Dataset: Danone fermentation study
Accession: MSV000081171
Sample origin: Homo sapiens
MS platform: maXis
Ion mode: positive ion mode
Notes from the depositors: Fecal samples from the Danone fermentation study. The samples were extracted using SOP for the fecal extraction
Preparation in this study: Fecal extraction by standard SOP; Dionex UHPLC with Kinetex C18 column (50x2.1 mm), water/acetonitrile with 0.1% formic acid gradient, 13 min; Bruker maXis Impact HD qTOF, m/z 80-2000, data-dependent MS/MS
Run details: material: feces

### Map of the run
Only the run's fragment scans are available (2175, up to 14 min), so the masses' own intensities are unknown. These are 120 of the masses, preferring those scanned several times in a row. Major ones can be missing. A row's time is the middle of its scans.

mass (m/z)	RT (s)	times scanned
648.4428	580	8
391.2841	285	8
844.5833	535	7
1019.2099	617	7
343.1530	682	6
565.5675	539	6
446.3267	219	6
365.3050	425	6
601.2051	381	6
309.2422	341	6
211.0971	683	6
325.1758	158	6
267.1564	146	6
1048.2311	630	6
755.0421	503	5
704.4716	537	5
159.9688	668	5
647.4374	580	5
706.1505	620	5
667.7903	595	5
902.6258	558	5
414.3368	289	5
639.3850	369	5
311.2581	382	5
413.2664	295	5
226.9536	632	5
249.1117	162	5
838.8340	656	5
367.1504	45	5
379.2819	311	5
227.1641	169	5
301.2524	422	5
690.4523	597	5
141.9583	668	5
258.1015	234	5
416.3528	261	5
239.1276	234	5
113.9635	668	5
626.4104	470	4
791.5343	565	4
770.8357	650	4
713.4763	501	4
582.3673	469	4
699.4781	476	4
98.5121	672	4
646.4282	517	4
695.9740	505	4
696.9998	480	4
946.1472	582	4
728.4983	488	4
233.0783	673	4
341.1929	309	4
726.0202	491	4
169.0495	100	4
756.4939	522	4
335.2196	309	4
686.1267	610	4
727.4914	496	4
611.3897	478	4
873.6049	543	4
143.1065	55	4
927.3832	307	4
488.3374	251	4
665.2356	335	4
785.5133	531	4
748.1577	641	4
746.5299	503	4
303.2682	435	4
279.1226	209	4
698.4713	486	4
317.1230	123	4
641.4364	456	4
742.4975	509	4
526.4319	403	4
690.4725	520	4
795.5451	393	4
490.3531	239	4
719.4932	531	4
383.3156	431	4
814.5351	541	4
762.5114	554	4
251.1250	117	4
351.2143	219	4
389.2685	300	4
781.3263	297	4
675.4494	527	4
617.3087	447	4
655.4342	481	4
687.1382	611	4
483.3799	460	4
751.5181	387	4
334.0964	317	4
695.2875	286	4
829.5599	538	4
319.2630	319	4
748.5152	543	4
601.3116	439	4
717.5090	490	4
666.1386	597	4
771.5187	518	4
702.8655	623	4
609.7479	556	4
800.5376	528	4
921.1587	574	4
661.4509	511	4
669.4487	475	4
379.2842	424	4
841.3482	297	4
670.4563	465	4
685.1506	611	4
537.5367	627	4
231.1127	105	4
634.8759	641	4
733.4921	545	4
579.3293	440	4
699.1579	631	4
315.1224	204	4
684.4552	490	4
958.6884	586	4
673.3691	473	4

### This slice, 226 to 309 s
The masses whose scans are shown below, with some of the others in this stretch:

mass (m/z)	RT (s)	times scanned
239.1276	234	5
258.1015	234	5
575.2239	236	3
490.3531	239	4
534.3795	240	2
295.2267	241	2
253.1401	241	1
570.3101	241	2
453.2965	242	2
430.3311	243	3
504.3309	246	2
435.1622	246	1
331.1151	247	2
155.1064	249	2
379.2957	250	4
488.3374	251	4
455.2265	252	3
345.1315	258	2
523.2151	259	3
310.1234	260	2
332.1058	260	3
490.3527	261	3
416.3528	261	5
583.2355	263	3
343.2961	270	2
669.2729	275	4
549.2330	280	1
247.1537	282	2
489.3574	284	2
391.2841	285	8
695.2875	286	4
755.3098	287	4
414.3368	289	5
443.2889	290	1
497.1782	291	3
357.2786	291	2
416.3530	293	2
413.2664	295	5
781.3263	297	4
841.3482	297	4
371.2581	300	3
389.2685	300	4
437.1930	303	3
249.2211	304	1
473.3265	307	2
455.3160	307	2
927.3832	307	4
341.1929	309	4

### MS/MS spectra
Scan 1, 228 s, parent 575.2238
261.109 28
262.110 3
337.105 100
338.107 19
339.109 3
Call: Best ion formula, uncertain: C31H36NaO9+.
Fragment ions: 261.109 C13H18NaO4+

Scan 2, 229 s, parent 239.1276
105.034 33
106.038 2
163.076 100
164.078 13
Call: C13H19O4+; most likely C13H18O4 as [M+H]+. No structure assigned. Class: Benzene and substituted derivatives.
Fragment ions: 105.034 C7H5O+ loss of C6H14O3; 163.076 C10H11O2+ loss of C3H8O2

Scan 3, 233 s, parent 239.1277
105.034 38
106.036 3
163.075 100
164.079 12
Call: C13H19O4+; most likely C13H18O4 as [M+H]+. No structure assigned. Class: Benzene and substituted derivatives.
Fragment ions: 105.034 C7H5O+ loss of C6H14O3; 163.075 C10H11O2+ loss of C3H8O2

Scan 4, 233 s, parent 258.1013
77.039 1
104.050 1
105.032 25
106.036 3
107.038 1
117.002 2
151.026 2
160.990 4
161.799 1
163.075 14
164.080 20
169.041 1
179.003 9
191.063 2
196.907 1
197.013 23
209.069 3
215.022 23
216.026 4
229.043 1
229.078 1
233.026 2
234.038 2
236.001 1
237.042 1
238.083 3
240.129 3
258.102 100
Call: Likely calcium adduct ion: CaC10H20NO4+.

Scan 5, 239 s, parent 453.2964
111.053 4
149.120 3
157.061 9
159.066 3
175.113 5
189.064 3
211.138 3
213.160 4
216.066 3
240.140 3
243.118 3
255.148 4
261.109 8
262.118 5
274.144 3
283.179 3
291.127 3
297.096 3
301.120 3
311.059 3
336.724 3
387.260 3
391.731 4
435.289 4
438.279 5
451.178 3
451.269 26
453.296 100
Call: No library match. Formula: undetermined.

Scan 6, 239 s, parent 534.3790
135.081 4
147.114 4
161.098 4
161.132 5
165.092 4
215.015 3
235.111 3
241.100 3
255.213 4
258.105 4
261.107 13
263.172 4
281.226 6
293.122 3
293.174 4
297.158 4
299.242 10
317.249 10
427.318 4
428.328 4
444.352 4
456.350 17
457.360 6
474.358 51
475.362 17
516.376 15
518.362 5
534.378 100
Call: Best ion formula, uncertain: C31H52NO6+.

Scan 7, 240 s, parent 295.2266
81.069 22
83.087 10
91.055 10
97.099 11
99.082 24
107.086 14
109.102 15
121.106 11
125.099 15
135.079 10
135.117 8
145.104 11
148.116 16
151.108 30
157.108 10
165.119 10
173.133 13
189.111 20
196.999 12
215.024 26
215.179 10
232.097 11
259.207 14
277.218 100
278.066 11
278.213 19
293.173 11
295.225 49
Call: Ion formula C18H31O3+; adduct and structure open. Some main peaks are unassigned, so the spectrum may be mixed.

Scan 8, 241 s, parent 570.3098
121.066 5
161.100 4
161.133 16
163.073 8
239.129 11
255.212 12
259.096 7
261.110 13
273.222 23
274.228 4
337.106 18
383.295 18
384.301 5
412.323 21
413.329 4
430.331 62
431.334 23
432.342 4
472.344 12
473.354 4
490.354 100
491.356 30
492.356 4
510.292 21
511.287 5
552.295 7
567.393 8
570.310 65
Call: C29H48NO8S+; most likely C29H47NO8S as [M+H]+. No structure assigned. Class: Steroids and steroid derivatives.
Fragment ions: 161.100 C8H17OS+; 161.133 C12H17+; 239.129 C13H19O4+; 255.212 C19H27+; 259.096 C15H15O4+; 273.222 C19H29O+; 430.331 C27H44NO3+ loss of C2H4O5S; 490.354 C29H48NO5+ loss of SO3; 552.295 C29H46NO7S+ loss of H2O; 570.310 C29H48NO8S+ (precursor)

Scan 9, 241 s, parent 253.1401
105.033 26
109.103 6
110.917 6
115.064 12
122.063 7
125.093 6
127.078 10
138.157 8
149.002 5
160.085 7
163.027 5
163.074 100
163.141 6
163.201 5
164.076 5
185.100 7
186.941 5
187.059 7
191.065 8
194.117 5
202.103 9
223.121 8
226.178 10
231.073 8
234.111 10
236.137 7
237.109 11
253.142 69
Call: Best ion formula, uncertain: C12H22NaO4+. This scan alone may not settle the call.

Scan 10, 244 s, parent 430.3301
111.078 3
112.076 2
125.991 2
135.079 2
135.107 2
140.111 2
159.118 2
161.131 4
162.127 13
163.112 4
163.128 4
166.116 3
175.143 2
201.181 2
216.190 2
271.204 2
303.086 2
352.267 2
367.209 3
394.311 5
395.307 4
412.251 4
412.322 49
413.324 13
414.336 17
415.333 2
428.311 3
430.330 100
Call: Ion formula C27H44NO3+; adduct and structure open.
Fragment ions: 112.076 C6H10NO+; 162.127 C11H16N+; 163.112 C11H15O+; 271.204 C19H27O+ loss of C8H17NO2; 394.311 C27H40NO+ loss of 2 H2O; 412.322 C27H42NO2+ loss of H2O; 430.330 C27H44NO3+ (precursor)

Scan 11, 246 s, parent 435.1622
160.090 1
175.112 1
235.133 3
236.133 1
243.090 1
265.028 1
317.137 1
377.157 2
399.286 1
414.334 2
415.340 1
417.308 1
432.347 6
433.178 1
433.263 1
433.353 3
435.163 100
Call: Best ion formula, uncertain: C20H28NaO9+. This scan alone may not settle the call.

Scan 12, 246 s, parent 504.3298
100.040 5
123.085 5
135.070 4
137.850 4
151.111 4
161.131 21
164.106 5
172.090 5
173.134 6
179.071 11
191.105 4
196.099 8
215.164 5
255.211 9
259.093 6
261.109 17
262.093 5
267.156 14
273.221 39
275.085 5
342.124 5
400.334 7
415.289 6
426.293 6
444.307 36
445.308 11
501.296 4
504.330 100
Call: Ion formula C29H46NO6+; adduct and structure open. This scan alone may not settle the call.

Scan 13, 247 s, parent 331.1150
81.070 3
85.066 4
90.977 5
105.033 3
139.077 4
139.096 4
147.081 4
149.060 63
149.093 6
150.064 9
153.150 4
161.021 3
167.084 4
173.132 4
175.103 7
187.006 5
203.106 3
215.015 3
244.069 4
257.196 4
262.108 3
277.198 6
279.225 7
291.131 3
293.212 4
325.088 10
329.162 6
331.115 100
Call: Best ion formula, uncertain: C16H20NaO6+.
Fragment ions: 81.070 C6H9+; 105.033 C7H5O+; 147.081 C10H11O+ loss of C6H9NaO5; 149.060 C9H9O2+ loss of C7H11NaO4; 149.093 C8H14NaO+ loss of C8H6O5; 161.021 C7H6NaO3+ loss of C9H14O3; 167.084 C13H11+; 173.132 C13H17+ loss of C3H3NaO6; 203.106 C13H15O2+ loss of C3H5NaO4; 331.115 C16H20NaO6+ (precursor)

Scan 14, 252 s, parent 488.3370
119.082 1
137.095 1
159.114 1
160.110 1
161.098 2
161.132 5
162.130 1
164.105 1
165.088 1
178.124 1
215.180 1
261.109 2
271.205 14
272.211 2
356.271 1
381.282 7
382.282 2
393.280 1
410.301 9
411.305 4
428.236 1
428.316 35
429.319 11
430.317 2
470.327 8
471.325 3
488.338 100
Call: C29H46NO5+; most likely C29H45NO5 as [M+H]+. No structure assigned. Class: Steroids and steroid derivatives.
Fragment ions: 161.132 C12H17+; 271.205 C19H27O+; 410.301 C24H42O5+•; 428.316 C27H42NO3+ loss of C2H4O2; 470.327 C29H44NO4+ loss of H2O; 488.338 C29H46NO5+ (precursor)

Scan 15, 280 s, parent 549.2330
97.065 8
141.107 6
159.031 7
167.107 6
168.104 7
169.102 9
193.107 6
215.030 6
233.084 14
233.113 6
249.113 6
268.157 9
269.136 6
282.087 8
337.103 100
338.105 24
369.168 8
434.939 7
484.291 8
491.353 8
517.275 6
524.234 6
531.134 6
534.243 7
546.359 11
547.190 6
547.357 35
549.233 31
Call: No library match. Formula: undetermined. Small ions: 169.102 C13H13+, 167.107 C10H15O2+.

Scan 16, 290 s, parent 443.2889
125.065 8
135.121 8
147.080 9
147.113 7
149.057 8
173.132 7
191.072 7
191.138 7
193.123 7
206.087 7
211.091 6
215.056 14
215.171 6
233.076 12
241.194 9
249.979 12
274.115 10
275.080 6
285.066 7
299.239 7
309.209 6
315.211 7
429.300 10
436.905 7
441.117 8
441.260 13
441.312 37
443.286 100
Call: Best ion formula, uncertain: C24H40N2NaO4+. Another ion of the same compound would help confirm this.

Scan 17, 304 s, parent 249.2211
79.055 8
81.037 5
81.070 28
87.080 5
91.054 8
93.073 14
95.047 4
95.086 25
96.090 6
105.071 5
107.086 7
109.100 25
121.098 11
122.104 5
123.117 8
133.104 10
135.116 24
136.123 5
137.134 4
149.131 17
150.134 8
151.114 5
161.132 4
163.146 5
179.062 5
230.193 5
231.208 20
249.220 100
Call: Ion formula C17H29O+; adduct and structure open.
Fragment ions: 81.070 C6H9+ loss of C11H20O; 87.080 C5H11O+ loss of C12H18; 91.054 C7H7+ loss of C10H22O; 95.086 C7H11+ loss of C10H18O; 105.071 C8H9+ loss of C9H20O; 107.086 C8H11+ loss of C9H18O; 109.100 C8H13+ loss of C9H16O; 123.117 C9H15+ loss of C8H14O; 135.116 C10H15+ loss of C7H14O; 149.131 C11H17+ loss of C6H12O; 161.132 C12H17+ loss of C5H12O; 249.220 C17H29O+ (precursor)

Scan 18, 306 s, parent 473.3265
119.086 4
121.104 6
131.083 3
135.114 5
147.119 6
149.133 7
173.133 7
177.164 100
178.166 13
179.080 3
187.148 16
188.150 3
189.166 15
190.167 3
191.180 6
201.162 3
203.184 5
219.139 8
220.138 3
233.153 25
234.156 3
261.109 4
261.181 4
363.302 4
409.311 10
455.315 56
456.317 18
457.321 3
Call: C29H45O5+; most likely C29H44O5 as [M+H]+. No structure assigned.
Fragment ions: 173.133 C13H17+; 177.164 C13H21+; 187.148 C14H19+; 233.153 C15H21O2+; 363.302 C27H39+ loss of C2H6O5; 409.311 C28H41O2+ loss of CH2O2 + H2O; 455.315 C29H43O4+ loss of H2O

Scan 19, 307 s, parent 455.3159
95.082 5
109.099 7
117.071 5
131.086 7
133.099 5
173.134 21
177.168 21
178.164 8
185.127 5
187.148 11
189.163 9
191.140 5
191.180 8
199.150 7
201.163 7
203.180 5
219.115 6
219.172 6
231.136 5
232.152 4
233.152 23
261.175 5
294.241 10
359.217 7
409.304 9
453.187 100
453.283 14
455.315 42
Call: Comes out with scan 18, and together they fit one molecule, C29H44O5, as [M+H]+ there and [M+H-H2O]+ here. The ion is then C29H43O4+.

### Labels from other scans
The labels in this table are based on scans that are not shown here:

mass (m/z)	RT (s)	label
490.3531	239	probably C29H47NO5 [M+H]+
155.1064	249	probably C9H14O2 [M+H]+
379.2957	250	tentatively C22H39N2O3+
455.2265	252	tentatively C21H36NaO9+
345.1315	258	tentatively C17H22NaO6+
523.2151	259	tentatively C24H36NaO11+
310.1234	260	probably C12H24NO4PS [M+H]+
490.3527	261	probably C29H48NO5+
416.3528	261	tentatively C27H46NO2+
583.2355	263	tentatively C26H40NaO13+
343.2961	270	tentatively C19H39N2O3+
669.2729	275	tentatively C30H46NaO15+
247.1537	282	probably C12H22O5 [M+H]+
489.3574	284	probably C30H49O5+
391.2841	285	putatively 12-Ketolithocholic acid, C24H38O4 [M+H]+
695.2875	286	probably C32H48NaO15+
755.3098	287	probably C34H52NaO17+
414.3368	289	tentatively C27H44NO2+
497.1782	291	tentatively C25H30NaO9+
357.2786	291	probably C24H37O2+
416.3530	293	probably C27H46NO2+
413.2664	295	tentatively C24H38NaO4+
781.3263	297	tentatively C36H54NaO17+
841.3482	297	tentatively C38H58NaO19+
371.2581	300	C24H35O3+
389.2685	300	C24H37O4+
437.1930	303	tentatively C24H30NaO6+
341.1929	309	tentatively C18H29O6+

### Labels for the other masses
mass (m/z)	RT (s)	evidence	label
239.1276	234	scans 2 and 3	probably C13H18O4 [M+H]+
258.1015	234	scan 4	probably a calcium adduct ion
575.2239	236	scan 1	tentatively C31H36NaO9+
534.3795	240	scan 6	tentatively C31H52NO6+
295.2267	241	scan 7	probably C18H31O3+ (the spectrum may be mixed)
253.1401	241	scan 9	tentatively C12H22NaO4+
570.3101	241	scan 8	probably C29H47NO8S [M+H]+
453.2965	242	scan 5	unknown
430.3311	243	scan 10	C27H44NO3+
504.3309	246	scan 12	probably C29H46NO6+
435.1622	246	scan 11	tentatively C20H28NaO9+
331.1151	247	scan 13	tentatively C16H20NaO6+
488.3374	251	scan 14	probably C29H45NO5 [M+H]+
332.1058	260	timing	probably [M+Na]+ of the molecule that gives 310.1234 (C12H24NO4PS)
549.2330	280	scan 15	unknown
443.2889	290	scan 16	tentatively C24H40N2NaO4+
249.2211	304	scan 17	C17H29O+
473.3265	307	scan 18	probably C29H44O5 [M+H]+
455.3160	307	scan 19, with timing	probably [M+H-H2O]+ of the molecule that gives 473.3265 (C29H44O5)
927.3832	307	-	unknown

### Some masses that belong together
- At 260 s, 2 masses probably come from one molecule, C12H24NO4PS: 310.1234 [M+H]+ and 332.1058 [M+Na]+.
- At 307 s, 2 masses probably come from one molecule, C29H44O5: 473.3265 [M+H]+ and 455.3160 [M+H-H2O]+.